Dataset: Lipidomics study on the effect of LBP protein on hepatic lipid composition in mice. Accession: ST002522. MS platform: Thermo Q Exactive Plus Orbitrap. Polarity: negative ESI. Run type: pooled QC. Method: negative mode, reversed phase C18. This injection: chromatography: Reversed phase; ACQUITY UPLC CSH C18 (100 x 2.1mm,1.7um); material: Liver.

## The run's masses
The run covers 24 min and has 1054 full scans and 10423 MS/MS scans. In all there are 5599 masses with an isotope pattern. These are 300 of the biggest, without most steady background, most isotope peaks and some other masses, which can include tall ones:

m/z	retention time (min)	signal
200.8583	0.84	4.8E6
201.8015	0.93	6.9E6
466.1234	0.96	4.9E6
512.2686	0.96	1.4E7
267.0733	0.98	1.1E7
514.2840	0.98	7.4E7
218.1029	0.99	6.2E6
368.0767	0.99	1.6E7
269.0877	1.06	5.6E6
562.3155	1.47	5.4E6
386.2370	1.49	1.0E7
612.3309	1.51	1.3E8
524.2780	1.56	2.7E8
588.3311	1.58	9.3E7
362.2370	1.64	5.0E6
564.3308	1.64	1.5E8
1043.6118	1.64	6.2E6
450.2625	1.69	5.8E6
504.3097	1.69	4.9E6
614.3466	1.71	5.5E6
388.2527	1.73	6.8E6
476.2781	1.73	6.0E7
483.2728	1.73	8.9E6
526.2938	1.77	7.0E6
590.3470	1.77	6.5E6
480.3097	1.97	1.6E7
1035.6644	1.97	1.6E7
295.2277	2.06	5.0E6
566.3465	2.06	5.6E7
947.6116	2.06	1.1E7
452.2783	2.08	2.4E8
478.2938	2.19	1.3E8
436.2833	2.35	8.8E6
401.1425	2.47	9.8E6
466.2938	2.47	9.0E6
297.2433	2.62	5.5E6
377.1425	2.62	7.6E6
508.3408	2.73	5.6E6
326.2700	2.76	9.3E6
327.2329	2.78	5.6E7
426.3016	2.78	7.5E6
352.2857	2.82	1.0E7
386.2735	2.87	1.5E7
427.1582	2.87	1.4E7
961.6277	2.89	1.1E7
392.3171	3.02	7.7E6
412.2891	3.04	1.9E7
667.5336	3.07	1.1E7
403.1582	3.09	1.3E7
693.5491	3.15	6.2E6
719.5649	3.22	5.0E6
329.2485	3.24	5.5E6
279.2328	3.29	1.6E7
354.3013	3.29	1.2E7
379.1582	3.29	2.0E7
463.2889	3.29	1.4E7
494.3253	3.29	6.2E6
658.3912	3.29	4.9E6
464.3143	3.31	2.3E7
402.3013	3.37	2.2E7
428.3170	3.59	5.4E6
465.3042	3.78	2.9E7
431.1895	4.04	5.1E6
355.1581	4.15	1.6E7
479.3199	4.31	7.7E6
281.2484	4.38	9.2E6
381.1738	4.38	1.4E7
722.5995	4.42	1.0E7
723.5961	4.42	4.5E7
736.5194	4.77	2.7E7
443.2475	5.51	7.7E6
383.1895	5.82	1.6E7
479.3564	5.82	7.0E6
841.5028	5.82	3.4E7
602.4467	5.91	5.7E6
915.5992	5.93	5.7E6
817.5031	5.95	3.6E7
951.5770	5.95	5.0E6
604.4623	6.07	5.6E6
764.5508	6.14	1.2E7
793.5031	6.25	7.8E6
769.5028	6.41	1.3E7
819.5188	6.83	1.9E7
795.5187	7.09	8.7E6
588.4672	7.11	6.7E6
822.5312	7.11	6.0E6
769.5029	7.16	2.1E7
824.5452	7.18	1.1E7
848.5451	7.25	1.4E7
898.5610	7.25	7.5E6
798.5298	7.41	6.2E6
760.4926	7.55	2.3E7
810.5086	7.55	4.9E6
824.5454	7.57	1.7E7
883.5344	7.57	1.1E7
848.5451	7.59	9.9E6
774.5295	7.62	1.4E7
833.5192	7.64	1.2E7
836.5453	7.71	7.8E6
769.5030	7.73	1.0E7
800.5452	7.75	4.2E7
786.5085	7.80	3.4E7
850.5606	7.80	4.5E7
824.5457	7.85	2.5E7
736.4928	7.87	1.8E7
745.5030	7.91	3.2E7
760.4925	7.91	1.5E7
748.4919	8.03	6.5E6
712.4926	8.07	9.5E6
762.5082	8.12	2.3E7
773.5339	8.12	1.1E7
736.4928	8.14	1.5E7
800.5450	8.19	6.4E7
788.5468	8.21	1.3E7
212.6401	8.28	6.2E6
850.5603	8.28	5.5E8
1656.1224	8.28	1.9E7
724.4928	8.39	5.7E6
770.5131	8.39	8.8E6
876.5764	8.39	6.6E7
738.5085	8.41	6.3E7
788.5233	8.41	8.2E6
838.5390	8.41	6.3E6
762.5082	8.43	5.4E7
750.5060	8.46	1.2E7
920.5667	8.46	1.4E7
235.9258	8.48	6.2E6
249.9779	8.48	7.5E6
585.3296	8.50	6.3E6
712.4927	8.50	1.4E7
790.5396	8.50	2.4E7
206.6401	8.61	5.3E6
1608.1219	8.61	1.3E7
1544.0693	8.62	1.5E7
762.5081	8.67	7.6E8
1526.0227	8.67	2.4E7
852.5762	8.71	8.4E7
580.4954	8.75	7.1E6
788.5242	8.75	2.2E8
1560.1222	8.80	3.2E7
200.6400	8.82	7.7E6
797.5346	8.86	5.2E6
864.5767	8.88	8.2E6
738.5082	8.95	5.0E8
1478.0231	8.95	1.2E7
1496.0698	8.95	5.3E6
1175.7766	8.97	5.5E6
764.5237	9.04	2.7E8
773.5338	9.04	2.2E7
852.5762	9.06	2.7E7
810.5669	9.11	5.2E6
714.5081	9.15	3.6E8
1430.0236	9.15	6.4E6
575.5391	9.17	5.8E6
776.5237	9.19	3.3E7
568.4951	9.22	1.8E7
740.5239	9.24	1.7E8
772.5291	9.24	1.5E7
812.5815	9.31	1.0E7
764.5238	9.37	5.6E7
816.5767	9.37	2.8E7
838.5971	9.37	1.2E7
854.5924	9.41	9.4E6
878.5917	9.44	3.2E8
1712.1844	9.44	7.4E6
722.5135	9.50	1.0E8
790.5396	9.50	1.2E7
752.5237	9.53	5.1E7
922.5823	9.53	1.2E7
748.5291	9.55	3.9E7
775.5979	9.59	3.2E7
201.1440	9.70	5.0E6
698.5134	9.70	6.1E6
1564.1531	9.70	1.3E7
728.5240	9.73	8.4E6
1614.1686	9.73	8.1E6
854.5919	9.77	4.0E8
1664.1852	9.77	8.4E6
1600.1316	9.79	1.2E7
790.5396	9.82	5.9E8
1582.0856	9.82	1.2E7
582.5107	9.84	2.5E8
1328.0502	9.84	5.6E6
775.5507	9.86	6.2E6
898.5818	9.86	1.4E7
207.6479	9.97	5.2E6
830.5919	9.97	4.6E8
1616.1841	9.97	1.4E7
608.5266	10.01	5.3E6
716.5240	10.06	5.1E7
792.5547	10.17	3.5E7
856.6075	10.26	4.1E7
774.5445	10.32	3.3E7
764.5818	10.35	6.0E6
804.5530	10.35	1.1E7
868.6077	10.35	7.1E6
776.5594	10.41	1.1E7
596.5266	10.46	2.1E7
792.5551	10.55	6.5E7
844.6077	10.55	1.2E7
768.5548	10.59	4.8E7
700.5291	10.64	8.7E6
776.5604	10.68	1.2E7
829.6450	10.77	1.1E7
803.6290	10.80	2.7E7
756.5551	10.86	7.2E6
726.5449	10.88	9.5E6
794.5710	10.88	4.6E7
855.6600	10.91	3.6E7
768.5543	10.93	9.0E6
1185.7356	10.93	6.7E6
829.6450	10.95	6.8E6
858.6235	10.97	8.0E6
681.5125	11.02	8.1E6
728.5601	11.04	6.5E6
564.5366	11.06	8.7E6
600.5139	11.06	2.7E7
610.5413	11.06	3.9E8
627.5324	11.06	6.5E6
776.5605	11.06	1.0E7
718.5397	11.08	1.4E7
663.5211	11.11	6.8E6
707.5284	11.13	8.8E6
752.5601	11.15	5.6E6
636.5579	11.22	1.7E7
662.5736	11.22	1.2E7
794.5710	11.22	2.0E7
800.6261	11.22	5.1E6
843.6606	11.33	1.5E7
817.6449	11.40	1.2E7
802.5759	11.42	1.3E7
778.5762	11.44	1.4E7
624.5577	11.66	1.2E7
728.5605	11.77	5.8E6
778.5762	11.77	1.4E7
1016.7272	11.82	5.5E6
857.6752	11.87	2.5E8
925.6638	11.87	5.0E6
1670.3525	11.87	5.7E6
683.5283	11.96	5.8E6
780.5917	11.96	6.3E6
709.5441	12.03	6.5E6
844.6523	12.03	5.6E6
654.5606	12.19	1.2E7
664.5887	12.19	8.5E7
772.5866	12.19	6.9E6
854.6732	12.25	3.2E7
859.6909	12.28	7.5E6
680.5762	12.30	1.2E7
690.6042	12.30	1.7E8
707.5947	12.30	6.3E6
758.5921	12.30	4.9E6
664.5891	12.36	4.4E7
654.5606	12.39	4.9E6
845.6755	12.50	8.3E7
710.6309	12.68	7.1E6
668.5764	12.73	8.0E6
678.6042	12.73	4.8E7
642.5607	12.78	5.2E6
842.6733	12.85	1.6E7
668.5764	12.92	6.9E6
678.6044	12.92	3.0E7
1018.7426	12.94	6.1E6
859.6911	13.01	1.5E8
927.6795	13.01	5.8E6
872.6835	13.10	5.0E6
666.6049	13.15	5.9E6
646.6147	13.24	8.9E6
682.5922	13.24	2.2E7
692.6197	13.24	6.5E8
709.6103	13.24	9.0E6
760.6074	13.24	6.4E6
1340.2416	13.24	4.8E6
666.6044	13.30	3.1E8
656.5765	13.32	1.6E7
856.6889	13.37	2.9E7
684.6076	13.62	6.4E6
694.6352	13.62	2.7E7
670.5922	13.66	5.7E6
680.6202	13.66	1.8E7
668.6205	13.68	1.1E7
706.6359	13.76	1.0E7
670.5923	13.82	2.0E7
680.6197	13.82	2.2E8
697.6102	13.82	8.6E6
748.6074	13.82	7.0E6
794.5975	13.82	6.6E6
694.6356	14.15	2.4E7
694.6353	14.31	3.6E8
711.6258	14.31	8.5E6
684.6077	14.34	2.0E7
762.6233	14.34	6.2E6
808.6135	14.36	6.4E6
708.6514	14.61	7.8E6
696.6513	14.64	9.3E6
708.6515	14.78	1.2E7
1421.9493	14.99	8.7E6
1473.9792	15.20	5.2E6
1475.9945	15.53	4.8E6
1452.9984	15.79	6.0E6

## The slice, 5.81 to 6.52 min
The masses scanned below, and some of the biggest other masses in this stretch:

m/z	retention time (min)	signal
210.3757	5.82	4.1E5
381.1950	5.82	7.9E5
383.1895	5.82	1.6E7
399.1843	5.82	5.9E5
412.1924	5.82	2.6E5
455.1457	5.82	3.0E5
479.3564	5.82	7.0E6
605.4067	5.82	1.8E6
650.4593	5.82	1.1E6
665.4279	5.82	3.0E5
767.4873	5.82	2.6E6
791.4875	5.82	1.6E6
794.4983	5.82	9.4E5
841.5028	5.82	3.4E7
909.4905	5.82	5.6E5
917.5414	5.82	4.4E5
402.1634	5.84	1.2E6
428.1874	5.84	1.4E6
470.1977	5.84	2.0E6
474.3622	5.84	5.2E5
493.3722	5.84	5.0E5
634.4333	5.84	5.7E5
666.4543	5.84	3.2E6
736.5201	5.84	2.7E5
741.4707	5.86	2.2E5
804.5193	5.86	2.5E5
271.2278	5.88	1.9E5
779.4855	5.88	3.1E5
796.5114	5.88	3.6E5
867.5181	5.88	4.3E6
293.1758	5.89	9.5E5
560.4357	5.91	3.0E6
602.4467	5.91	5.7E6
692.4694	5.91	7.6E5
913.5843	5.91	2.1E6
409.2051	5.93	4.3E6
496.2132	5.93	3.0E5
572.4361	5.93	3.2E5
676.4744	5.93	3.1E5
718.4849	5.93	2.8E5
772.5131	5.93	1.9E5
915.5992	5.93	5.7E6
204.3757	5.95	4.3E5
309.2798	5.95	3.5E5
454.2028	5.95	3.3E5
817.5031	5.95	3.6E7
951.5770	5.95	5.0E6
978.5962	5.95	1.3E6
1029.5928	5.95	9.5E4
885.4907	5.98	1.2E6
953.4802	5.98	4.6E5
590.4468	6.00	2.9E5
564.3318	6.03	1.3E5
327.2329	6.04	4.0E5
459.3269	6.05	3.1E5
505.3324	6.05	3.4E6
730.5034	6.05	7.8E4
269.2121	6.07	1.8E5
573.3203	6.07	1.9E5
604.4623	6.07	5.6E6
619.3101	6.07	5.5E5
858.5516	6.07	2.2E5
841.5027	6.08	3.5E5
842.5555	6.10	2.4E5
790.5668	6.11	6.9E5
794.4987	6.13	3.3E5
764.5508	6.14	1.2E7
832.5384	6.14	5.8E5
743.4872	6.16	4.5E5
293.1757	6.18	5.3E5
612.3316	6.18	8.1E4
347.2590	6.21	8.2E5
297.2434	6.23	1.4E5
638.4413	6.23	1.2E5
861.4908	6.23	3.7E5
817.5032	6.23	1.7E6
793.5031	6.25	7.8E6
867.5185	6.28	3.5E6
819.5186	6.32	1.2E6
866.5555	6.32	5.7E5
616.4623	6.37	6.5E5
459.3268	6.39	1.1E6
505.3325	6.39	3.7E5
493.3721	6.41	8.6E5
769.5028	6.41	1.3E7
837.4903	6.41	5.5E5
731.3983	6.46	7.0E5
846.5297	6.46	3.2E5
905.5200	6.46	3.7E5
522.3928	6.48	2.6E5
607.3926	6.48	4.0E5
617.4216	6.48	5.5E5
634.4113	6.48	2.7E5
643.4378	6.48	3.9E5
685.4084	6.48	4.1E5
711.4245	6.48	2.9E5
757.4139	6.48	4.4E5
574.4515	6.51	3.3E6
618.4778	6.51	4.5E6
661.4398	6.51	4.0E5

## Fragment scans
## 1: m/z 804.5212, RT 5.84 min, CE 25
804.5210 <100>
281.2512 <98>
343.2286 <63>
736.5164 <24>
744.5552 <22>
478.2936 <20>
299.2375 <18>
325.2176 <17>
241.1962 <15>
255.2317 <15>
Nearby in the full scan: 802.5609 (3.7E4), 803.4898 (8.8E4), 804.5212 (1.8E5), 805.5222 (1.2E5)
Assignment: Ion formula C45H75NO9P-; adduct and structure open.

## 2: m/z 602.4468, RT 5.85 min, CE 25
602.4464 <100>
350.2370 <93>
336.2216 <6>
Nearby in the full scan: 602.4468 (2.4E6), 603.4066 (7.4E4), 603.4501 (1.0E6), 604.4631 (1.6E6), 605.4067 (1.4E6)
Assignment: Ion C33H64NO6S-, likely [M-H]- of C33H65NO6S; structure open.
Peaks: 336.2216 C16H34NO4S- | 350.2370 C17H36NO4S- | 602.4464 C33H64NO6S- precursor

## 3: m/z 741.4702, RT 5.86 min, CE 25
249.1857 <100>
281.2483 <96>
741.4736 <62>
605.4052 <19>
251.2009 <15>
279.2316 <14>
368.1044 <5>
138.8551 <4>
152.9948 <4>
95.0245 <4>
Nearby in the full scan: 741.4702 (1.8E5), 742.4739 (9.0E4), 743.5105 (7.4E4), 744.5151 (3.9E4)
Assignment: Lipid: PG 16:3_18:1 (C40H71O10P, [M-H]-). Double-bond positions are not determined.
Peaks: 249.1857 C16H25O2- | 251.2009 C16H27O2- | 281.2483 C18H33O2- | 741.4736 C40H70O10P- precursor

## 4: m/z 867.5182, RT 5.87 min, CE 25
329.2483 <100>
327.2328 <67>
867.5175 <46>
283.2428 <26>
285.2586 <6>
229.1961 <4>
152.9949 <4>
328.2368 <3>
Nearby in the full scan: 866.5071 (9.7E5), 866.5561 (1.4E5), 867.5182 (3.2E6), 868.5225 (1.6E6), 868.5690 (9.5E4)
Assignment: Fragments are those of a phosphatidylglycerol (or its isomer BMP). Mass fits PG 22:5_22:6, C50H77O10P, as [M-H]-.
Peaks: 229.1961 C17H25- | 283.2428 C21H31- | 285.2586 C21H33- | 327.2328 C22H31O2- | 329.2483 C22H33O2- | 867.5175 C50H76O10P- precursor

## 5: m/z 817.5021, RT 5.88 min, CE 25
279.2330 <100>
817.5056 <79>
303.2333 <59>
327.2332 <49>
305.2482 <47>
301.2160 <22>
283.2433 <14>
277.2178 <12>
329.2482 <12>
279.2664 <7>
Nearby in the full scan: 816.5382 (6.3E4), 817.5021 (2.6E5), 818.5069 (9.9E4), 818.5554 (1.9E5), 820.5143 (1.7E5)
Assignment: Lipid: PG 40:8 (C46H75O10P, [M-H]-).
Peaks: 277.2178 C18H29O2- | 279.2330 C18H31O2- | 283.2433 C21H31- | 303.2333 C20H31O2- | 305.2482 C20H33O2- | 327.2332 C22H31O2- | 329.2482 C22H33O2- | 817.5056 C46H74O10P- precursor

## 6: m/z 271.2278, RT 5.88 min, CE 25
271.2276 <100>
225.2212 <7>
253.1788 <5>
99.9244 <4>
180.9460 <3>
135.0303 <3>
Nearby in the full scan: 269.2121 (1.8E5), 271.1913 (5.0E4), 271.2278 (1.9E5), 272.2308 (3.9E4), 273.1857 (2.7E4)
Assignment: Ion formula C16H31O3-; adduct and structure open.

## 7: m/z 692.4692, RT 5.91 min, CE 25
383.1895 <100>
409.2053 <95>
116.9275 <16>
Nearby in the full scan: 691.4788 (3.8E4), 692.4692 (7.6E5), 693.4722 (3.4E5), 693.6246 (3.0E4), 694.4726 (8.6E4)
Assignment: Formula: undetermined. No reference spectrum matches.

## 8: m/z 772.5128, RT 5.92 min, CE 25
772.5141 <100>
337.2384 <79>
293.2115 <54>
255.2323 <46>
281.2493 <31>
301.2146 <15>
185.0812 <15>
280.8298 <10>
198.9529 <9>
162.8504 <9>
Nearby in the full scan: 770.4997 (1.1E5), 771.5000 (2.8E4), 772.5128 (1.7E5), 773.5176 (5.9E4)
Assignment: Tentative composition C41H75NO10P-.
Peaks: 185.0812 C9H13O4- | 255.2323 C16H31O2- | 281.2493 C18H33O2- | 293.2115 C18H29O3- | 337.2384 C20H33O4- | 772.5141 C41H75NO10P- precursor

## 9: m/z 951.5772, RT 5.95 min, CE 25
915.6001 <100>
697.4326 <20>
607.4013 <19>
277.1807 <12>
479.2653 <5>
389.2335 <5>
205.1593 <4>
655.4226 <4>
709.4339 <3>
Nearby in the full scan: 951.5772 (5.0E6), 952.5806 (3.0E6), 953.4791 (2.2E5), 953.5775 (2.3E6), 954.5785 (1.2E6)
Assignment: Ion C56H84ClO10-, likely [M+Cl]- of C56H84O10; structure open.
Peaks: 205.1593 C14H21O- | 277.1807 C17H25O3- | 389.2335 C23H33O5- | 479.2653 C26H39O8- | 607.4013 C38H55O6- | 697.4326 C41H61O9- | 915.6001 C56H83O10- (HCl lost)
Chance of each structure for C56H84O10 [M+Cl]-: CC(C)(C)c1cc(CCC(=O)OCC(CO)(COC(=O)CCc2cc(C(C)(C)C)c(O)c(C(C)(C)C)c2)COC(=O)CCc2cc(C(C)(C)C)c(O)c(C(C)(C)C)c2)cc(C(C)(C)C)c1O, p=0.50 | other, p=0.50

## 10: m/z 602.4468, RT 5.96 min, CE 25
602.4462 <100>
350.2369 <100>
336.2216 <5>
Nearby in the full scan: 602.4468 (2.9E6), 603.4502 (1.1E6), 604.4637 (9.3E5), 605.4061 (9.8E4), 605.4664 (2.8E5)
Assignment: Ion C33H64NO6S-, likely [M-H]- of C33H65NO6S; structure open.
Peaks: 336.2216 C16H34NO4S- | 350.2369 C17H36NO4S- | 602.4462 C33H64NO6S- precursor

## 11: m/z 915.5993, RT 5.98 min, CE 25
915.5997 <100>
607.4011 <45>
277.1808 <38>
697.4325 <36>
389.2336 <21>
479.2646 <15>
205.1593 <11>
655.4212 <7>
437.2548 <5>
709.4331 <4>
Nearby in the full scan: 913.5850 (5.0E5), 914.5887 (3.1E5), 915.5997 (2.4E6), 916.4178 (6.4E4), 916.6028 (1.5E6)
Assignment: Elutes with scan 9, and the two masses fit one molecule, C56H84O10, as [M+Cl]- there and [M-H]- here. [M-H]- of C56H84O10; a weak lead is CC(C)(C)c1cc(CCC(=O)OCC(CO)(COC(=O)CCc2cc(C(C)(C)C)c(O)c(C(C)(C)C)c2)COC(=O)CCc2cc(C(C)(C)C)c(O)c(C(C)(C)C)c2)cc(C(C)(C)C)c1O or something close to it.
Peaks: 205.1593 C14H21O- | 277.1808 C17H25O3- | 389.2336 C23H33O5- | 437.2548 C24H37O7- | 479.2646 C26H39O8- | 607.4011 C38H55O6- | 655.4212 C39H59O8- | 697.4325 C41H61O9- | 709.4331 C42H61O9- | 915.5997 C56H83O10- precursor
Chance of each structure for C56H84O10 [M-H]-: CC(C)(C)c1cc(CCC(=O)OCC(CO)(COC(=O)CCc2cc(C(C)(C)C)c(O)c(C(C)(C)C)c2)COC(=O)CCc2cc(C(C)(C)C)c(O)c(C(C)(C)C)c2)cc(C(C)(C)C)c1O, p=0.43 | other, p=0.57

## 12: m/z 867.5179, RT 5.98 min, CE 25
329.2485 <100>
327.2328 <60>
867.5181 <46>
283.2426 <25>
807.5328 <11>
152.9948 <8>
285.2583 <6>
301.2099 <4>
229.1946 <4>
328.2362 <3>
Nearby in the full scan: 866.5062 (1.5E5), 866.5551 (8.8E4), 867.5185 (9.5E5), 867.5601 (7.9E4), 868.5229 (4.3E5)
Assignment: Fragments are those of a phosphatidylglycerol (or its isomer BMP). Mass fits PG 22:5_22:6, C50H77O10P, as [M-H]-. Double-bond positions are not determined.
Peaks: 152.9948 C3H6O5P- | 283.2426 C21H31- | 285.2583 C21H33- | 327.2328 C22H31O2- | 329.2485 C22H33O2- | 867.5181 C50H76O10P- precursor

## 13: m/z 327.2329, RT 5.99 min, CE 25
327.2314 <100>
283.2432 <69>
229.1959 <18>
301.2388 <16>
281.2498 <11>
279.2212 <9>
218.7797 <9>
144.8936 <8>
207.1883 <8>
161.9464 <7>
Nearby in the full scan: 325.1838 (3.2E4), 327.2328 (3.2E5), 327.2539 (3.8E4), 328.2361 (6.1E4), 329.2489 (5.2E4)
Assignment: Ion formula C22H31O2-; adduct and structure open. Likely class: Fatty Acyls. May be an in-source fragment.
Peaks: 229.1959 C17H25- (C5H6O2 lost) | 283.2432 C21H31- (CO2 lost) | 327.2314 C22H31O2- precursor

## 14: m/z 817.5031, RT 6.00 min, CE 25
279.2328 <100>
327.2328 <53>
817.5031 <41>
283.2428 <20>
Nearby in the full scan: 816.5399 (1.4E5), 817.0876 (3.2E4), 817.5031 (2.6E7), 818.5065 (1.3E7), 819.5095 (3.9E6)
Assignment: Level 3: PG 18:2_22:6 | C46H75O10P | [M-H]-. Chain lengths come from the fragments; sn-positions and double-bond positions are open.
Peaks: 279.2328 C18H31O2- | 283.2428 C21H31- | 327.2328 C22H31O2- | 817.5031 C46H74O10P- precursor

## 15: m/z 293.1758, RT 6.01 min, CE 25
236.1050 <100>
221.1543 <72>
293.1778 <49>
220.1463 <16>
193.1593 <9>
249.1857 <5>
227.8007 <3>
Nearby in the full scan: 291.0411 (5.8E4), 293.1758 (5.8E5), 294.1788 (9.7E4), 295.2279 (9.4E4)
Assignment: Ion formula C17H25O4-; adduct and structure open.
Peaks: 193.1593 C13H21O- (C4H4O3 lost) | 220.1463 C14H20O2-• | 221.1543 C14H21O2- (C3H4O2 lost) | 236.1050 C13H16O4-• | 249.1857 C16H25O2- (CO2 lost) | 293.1778 C17H25O4- precursor

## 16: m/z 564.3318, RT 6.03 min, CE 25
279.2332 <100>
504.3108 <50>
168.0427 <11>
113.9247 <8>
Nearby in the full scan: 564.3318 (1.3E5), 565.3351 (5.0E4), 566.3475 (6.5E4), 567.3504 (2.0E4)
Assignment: Ion C27H51NO9P-, likely [M+HCOO]- of C26H50NO7P; structure open. Likely class: Glycerophospholipids.
Peaks: 168.0427 C4H11NO4P- | 279.2332 C18H31O2-

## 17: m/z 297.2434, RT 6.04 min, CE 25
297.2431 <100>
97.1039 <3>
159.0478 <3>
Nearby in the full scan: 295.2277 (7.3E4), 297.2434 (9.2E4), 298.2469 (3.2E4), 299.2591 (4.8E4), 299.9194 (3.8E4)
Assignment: Tentative composition C18H33O3-. This scan alone may not settle the call.

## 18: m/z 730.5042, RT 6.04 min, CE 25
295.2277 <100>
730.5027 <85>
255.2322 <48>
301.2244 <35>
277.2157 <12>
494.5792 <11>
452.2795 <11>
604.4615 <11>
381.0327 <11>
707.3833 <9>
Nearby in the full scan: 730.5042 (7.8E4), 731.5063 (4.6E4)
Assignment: [M-H]- of PE 34:2;O, C39H74NO9P. This scan alone may not settle the call.
Peaks: 255.2322 C16H31O2- | 295.2277 C18H31O3- | 604.4615 C37H65O4P-• | 730.5027 C39H73NO9P- precursor

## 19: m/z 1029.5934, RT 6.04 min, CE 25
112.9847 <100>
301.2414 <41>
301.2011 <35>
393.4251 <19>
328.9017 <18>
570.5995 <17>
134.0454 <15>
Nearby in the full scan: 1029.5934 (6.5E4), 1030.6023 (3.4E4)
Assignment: Comes out with scan 11, and the two masses fit one molecule, C56H84O10, as [M-H]- there and [M+CF3COO]- here. [M+CF3COO]- of C56H84O10; best candidate, uncertain: CC(C)(C)c1cc(CCC(=O)OCC(CO)(COC(=O)CCc2cc(C(C)(C)C)c(O)c(C(C)(C)C)c2)COC(=O)CCc2cc(C(C)(C)C)c(O)c(C(C)(C)C)c2)cc(C(C)(C)C)c1O. Likely class: Benzene and substituted derivatives. Another ion of the same compound would help confirm this.
Peaks: 112.9847 C2F3O2- | 301.2011 C16H29O5-

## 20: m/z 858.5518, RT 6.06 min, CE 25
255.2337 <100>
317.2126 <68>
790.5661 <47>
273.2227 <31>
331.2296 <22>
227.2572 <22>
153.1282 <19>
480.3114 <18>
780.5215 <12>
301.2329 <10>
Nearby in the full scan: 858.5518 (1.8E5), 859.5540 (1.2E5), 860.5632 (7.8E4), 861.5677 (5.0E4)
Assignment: Likely the lipid PC 36:4;O2 (C44H80NO10P, [M+HCOO]-).
Peaks: 153.1282 C10H17O- | 255.2337 C16H31O2- | 273.2227 C19H29O- | 317.2126 C20H29O3- | 331.2296 C24H29N-•

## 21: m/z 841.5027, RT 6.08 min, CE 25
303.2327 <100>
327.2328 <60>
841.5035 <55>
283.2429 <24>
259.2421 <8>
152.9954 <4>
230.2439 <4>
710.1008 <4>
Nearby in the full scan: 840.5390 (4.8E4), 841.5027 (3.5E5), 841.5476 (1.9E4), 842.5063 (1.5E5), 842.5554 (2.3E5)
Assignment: Level 3: PG 20:4_22:6 | C48H75O10P | [M-H]-. Double-bond positions are not determined.
Peaks: 152.9954 C3H6O5P- | 259.2421 C19H31- | 283.2429 C21H31- | 303.2327 C20H31O2- | 327.2328 C22H31O2- | 841.5035 C48H74O10P- precursor

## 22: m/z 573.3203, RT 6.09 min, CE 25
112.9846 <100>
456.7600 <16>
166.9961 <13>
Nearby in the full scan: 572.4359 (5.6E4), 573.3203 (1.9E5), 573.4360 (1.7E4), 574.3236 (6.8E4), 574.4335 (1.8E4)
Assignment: Tentative composition C34H46NaO6-. Another ion of the same compound would help confirm this.
Peaks: 112.9846 C2H2NaO4- | 166.9961 C5H4NaO5-

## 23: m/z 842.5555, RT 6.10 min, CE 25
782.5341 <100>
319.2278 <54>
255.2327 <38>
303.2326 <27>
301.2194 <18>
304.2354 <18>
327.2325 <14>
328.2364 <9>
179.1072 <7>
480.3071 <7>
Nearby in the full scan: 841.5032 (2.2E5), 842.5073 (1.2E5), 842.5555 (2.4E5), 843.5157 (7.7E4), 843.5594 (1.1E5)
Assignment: [M+HCOO]- of PC 36:4;O, C44H80NO9P.
Peaks: 179.1072 C11H15O2- | 255.2327 C16H31O2- | 303.2326 C20H31O2- | 319.2278 C20H31O3- | 327.2325 C22H31O2- | 782.5341 C43H77NO9P- (C2H4O2 lost)

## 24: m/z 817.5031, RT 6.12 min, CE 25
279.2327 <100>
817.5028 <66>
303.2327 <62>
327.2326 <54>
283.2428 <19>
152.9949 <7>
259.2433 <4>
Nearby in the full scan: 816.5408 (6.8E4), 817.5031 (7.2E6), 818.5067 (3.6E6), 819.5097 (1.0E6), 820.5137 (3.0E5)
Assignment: [M-H]- of PG 40:8, C46H75O10P (rule-based lipid annotation).
Peaks: 152.9949 C3H6O5P- | 259.2433 C19H31- | 279.2327 C18H31O2- | 283.2428 C21H31- | 303.2327 C20H31O2- | 327.2326 C22H31O2- | 817.5028 C46H74O10P- precursor

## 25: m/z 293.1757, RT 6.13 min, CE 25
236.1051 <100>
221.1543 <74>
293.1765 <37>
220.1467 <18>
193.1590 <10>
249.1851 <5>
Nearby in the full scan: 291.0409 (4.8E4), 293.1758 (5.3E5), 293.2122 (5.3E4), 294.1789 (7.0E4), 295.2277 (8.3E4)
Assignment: Ion formula C17H25O4-; adduct and structure open.
Peaks: 193.1590 C13H21O- (C4H4O3 lost) | 220.1467 C14H20O2-• | 221.1543 C14H21O2- (C3H4O2 lost) | 236.1051 C13H16O4-• | 249.1851 C16H25O2- (CO2 lost) | 293.1765 C17H25O4- precursor

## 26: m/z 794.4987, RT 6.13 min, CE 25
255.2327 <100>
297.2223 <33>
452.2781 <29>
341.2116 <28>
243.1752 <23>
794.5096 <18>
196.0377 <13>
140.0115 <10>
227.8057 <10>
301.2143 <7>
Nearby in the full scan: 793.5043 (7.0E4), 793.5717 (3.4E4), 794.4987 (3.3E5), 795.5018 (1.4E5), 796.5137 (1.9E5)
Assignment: Tentative: PE 38:6;O2 (C43H74NO10P, [M-H]-). Only the total of carbons and double bonds is known.
Peaks: 196.0377 C5H11NO5P- | 255.2327 C16H31O2- | 297.2223 C21H29O- | 341.2116 C22H29O3-

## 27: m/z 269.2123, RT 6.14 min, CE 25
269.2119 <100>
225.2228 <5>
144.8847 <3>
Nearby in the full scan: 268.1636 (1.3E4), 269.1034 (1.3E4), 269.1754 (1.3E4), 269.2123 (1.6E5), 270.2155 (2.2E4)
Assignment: Ion formula C16H29O3-; adduct and structure open. This scan alone may not settle the call.
Peaks: 225.2228 C15H29O- (CO2 lost) | 269.2119 C16H29O3- precursor

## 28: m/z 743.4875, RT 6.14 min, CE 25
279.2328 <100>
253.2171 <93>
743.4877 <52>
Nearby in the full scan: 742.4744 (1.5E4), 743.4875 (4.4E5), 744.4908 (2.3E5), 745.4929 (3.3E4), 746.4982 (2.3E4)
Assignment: Lipid: PG 16:1_18:2 (C40H73O10P, [M-H]-). Double-bond positions are not determined.
Peaks: 253.2171 C16H29O2- | 279.2328 C18H31O2- | 743.4877 C40H72O10P- precursor

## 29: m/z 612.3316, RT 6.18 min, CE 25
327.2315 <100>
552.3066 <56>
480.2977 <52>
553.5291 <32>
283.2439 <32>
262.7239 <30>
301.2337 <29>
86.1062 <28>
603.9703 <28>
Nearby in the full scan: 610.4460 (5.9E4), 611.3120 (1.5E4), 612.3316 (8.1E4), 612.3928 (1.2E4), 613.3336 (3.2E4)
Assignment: [M+HCOO]- of LPC 22:6, C30H50NO7P (rule-based lipid annotation).

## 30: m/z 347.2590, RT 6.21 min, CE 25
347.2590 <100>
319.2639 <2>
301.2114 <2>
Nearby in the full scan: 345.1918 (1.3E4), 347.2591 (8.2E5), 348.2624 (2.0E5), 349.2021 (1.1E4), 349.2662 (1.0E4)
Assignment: Tentative composition C22H35O3-. This scan alone may not settle the call.
Peaks: 319.2639 C21H35O2- (CO lost) | 347.2590 C22H35O3- precursor

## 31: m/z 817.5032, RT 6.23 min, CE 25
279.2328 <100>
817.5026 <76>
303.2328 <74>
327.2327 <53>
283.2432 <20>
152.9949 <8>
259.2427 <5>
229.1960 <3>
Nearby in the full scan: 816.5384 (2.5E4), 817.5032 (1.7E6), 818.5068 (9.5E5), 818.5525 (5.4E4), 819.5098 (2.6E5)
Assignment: PG 40:8, C46H75O10P, [M-H]-; phosphatidylglycerol (or its isomer BMP) by its class-specific fragments. Sum composition; the individual chains are not resolved.
Peaks: 152.9949 C3H6O5P- | 259.2427 C19H31- | 279.2328 C18H31O2- | 283.2432 C21H31- | 303.2328 C20H31O2- | 327.2327 C22H31O2- | 817.5026 C46H74O10P- precursor

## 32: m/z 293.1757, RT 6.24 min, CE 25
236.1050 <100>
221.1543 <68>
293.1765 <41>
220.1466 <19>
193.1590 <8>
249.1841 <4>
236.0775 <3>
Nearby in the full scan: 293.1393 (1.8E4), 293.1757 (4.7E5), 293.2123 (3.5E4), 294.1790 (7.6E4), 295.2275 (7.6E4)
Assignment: Ion C17H25O4-, likely [M-H]- of C17H26O4; structure open.
Peaks: 193.1590 C13H21O- (C4H4O3 lost) | 220.1466 C14H20O2-• | 221.1543 C14H21O2- (C3H4O2 lost) | 236.1050 C13H16O4-• | 293.1765 C17H25O4- precursor
Chance of each structure for C17H26O4 [M-H]-: CC(C)(C)C1=CC(O)(CCC(=O)O)C=C(C(C)(C)C)C1=O, p=0.36 | CCOC(=O)C1=CC(O)(C(C)(C)C)C(=O)C(C(C)(C)C)=C1, p=0.04 | (3,5-ditert-butyl-4-hydroxyphenyl) 3-hydroxypropanoate, CC(C)(C)c1cc(OC(=O)CCO)cc(C(C)(C)C)c1O, p=0.04 | other, p=0.56

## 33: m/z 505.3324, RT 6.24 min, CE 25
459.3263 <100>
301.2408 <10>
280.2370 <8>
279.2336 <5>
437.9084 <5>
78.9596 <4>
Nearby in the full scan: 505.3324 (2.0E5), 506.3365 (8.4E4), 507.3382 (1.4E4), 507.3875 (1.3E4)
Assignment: Ion formula C33H45O4-; adduct and structure open.
Peaks: 279.2336 C18H31O2- | 459.3263 C32H43O2- (CH2O2 lost)

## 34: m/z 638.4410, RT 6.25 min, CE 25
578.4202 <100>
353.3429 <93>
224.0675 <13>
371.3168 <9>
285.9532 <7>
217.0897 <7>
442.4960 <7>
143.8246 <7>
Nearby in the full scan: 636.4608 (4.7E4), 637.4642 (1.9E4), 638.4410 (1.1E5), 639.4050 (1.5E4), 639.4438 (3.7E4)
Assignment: lysophosphatidylcholine; LPC 23:0; C31H64NO7P; [M+HCOO]-.
Peaks: 353.3429 C23H45O2- | 371.3168 C22H43O4- | 578.4202 C30H61NO7P- (C2H4O2 lost)

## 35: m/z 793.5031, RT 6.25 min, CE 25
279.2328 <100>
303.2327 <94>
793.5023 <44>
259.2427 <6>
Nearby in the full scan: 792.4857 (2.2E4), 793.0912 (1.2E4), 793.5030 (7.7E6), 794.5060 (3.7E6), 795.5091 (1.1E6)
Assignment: Lipid: PG 18:2_20:4 (C44H75O10P, [M-H]-).
Peaks: 259.2427 C19H31- | 279.2328 C18H31O2- | 303.2327 C20H31O2- | 793.5023 C44H74O10P- precursor

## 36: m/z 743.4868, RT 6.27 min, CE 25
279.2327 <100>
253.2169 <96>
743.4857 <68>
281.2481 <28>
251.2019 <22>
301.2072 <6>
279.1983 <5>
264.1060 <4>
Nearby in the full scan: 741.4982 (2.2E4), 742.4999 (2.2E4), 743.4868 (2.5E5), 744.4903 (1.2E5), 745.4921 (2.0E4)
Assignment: Ion C40H72O10P-, likely [M-H]- of C40H73O10P; structure open.
Peaks: 251.2019 C16H27O2- | 253.2169 C16H29O2- | 279.2327 C18H31O2- | 281.2481 C18H33O2- | 743.4857 C40H72O10P- precursor

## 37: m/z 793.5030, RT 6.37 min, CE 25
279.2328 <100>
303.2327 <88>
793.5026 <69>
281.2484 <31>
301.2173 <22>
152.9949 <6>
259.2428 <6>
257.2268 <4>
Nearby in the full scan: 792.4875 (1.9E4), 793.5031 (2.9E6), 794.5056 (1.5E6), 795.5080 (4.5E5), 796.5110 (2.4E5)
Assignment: Fragments are those of a phosphatidylglycerol (or its isomer BMP). Mass fits PG 18:2_20:4, C44H75O10P, as [M-H]-. Chain lengths come from the fragments; sn-positions and double-bond positions are open.
Peaks: 152.9949 C3H6O5P- | 257.2268 C19H29- | 259.2428 C19H31- | 279.2328 C18H31O2- | 281.2484 C18H33O2- | 301.2173 C20H29O2- | 303.2327 C20H31O2- | 793.5026 C44H74O10P- precursor

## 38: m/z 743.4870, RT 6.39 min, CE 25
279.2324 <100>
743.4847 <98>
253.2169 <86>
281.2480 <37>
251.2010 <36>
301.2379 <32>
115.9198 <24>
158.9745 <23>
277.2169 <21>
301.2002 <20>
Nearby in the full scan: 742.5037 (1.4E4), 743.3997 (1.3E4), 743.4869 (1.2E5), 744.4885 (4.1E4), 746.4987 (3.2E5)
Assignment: Ion C40H72O10P-, likely [M-H]- of C40H73O10P; structure open.
Peaks: 251.2010 C16H27O2- | 253.2169 C16H29O2- | 277.2169 C18H29O2- | 279.2324 C18H31O2- | 281.2480 C18H33O2- | 301.2379 C17H33O4- | 743.4847 C40H72O10P- precursor

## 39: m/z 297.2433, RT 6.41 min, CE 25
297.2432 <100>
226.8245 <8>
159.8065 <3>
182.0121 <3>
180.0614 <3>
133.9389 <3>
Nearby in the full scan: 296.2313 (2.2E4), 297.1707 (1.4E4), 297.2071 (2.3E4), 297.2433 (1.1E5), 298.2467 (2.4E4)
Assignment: Tentative composition C18H33O3-.

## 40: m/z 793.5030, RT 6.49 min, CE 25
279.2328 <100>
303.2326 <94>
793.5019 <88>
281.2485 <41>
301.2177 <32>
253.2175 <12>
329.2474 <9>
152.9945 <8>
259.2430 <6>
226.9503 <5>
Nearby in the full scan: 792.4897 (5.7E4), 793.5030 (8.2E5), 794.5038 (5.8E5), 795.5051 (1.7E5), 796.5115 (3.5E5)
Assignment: [M-H]- of PG 38:6, C44H75O10P (rule-based lipid annotation). Sum composition; the individual chains are not resolved.
Peaks: 253.2175 C16H29O2- | 259.2430 C19H31- | 279.2328 C18H31O2- | 281.2485 C18H33O2- | 301.2177 C20H29O2- | 303.2326 C20H31O2- | 329.2474 C22H33O2- | 793.5019 C44H74O10P- precursor

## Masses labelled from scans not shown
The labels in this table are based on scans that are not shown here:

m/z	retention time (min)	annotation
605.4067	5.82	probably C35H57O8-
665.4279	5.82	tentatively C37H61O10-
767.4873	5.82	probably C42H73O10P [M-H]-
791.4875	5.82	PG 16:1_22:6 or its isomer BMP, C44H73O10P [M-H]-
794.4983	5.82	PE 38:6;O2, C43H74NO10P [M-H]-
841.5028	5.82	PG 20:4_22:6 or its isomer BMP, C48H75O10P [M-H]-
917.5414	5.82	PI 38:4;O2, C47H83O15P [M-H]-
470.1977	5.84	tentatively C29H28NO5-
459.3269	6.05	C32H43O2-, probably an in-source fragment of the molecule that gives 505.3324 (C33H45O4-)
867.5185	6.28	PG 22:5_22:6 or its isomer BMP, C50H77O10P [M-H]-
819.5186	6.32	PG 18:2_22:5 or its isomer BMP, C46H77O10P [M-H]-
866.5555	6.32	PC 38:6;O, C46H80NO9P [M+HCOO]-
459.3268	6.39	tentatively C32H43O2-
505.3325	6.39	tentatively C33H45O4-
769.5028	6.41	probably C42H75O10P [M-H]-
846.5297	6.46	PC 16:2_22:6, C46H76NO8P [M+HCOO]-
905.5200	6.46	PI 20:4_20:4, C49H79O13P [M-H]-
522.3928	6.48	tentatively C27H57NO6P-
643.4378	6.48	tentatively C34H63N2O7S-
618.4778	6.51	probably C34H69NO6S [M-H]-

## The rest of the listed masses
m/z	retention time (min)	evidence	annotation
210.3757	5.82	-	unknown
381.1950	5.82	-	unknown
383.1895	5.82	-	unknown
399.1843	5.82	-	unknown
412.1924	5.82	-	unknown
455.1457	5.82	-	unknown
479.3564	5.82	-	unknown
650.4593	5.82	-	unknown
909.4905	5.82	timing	probably [M-H+HCOONa]- of the molecule that gives 841.5028 (PG 20:4_22:6 or its isomer BMP)
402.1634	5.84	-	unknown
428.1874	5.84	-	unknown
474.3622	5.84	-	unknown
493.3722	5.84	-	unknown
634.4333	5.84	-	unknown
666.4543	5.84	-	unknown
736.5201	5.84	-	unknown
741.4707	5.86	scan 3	PG 16:3_18:1 or its isomer BMP, C40H71O10P [M-H]-
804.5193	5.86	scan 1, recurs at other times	probably C45H75NO9P- (perhaps background, or a peak's tail)
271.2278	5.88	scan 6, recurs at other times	probably C16H31O3- (perhaps background, or a peak's tail)
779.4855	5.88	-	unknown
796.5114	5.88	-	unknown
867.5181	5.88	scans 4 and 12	PG 22:5_22:6 or its isomer BMP, C50H77O10P [M-H]-
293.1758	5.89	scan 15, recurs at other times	C17H25O4- (perhaps background, or a peak's tail)
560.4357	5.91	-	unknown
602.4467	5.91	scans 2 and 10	probably C33H65NO6S [M-H]-
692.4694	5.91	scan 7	unknown
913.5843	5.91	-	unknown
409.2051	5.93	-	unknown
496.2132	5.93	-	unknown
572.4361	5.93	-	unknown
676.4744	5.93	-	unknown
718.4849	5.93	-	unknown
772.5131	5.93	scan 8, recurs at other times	tentatively C41H75NO10P- (perhaps background, or a peak's tail)
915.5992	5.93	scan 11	tentatively CC(C)(C)c1cc(CCC(=O)OCC(CO)(COC(=O)CCc2cc(C(C)(C)C)c(O)c(C(C)(C)C)c2)COC(=O)CCc2cc(C(C)(C)C)c(O)c(C(C)(C)C)c2)cc(C(C)(C)C)c1O or an isomer, C56H84O10 [M-H]-, usually a lab contaminant
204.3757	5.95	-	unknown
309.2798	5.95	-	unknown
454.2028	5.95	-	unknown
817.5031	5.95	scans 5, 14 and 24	PG 40:8 or its isomer BMP, C46H75O10P [M-H]-
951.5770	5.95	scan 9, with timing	probably [M+Cl]- of the molecule that gives 915.5992 (C56H84O10), usually a lab contaminant
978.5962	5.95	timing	probably [M+NO3]- of the molecule that gives 915.5992 (C56H84O10), usually a lab contaminant
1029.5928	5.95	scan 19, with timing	probably [M+CF3COO]- of the molecule that gives 915.5992 (C56H84O10), usually a lab contaminant
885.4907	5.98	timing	probably [M-H+HCOONa]- of the molecule that gives 817.5031 (PG 40:8 or its isomer BMP)
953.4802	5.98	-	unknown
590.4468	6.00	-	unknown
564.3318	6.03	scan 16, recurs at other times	probably C26H50NO7P [M+HCOO]- (perhaps background, or a peak's tail)
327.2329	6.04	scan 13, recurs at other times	C22H31O2- (perhaps background, or a peak's tail)
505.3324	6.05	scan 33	C33H45O4-
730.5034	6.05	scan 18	likely PE 34:2;O, C39H74NO9P [M-H]-
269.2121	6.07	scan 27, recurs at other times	probably C16H29O3- (perhaps background, or a peak's tail)
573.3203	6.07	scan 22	tentatively C34H46NaO6-
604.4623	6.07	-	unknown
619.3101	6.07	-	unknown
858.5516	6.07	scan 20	likely PC 36:4;O2, C44H80NO10P [M+HCOO]-
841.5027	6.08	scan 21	PG 20:4_22:6 or its isomer BMP, C48H75O10P [M-H]-
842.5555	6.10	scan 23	PC 36:4;O, C44H80NO9P [M+HCOO]-
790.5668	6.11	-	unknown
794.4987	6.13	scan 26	tentatively PE 38:6;O2 or an isomer, C43H74NO10P [M-H]-
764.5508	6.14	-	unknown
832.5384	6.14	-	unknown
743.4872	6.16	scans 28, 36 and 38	PG 16:1_18:2 or its isomer BMP, C40H73O10P [M-H]-
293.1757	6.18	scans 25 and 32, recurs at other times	probably C17H26O4 [M-H]- (perhaps background, or a peak's tail)
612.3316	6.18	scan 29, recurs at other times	LPC 22:6, C30H50NO7P [M+HCOO]- (perhaps background, or a peak's tail)
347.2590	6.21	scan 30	tentatively C22H35O3-
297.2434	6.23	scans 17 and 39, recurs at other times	tentatively C18H33O3- (perhaps background, or a peak's tail)
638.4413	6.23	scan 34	LPC 23:0, C31H64NO7P [M+HCOO]-
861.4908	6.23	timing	probably [M-H+HCOONa]- of the molecule that gives 793.5031 (PG 18:2_20:4 or its isomer BMP)
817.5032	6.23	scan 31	PG 40:8 or its isomer BMP, C46H75O10P [M-H]-
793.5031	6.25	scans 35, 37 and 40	PG 18:2_20:4 or its isomer BMP, C44H75O10P [M-H]-
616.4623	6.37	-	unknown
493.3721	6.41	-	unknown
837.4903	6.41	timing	probably [M-H+HCOONa]- of the molecule that gives 769.5028 (C42H75O10P)
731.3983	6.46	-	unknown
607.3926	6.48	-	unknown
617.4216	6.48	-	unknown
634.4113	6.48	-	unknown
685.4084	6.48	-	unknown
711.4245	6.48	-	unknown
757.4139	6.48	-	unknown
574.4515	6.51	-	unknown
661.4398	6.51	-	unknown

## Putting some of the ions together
- At 5.82 min, 2 masses probably come from one molecule, PG 20:4_22:6 or its isomer BMP (C48H75O10P): 841.5028 [M-H]- and 909.4905 [M-H+HCOONa]-.
- At 5.93 min, 4 masses probably come from one molecule, tentatively CC(C)(C)c1cc(CCC(=O)OCC(CO)(COC(=O)CCc2cc(C(C)(C)C)c(O)c(C(C)(C)C)c2)COC(=O)CCc2cc(C(C)(C)C)c(O)c(C(C)(C)C)c2)cc(C(C)(C)C)c1O or an isomer (C56H84O10), usually a lab contaminant: 915.5992 [M-H]-, 951.5770 [M+Cl]-, 978.5962 [M+NO3]- and 1029.5928 [M+CF3COO]-.
- At 5.95 min, 2 masses probably come from one molecule, PG 40:8 or its isomer BMP (C46H75O10P): 817.5031 [M-H]- and 885.4907 [M-H+HCOONa]-.
- At 6.25 min, 2 masses probably come from one molecule, PG 18:2_20:4 or its isomer BMP (C44H75O10P): 793.5031 [M-H]- and 861.4908 [M-H+HCOONa]-.
- At 6.41 min, 2 masses probably come from one molecule, C42H75O10P: 769.5028 [M-H]- and 837.4903 [M-H+HCOONa]-.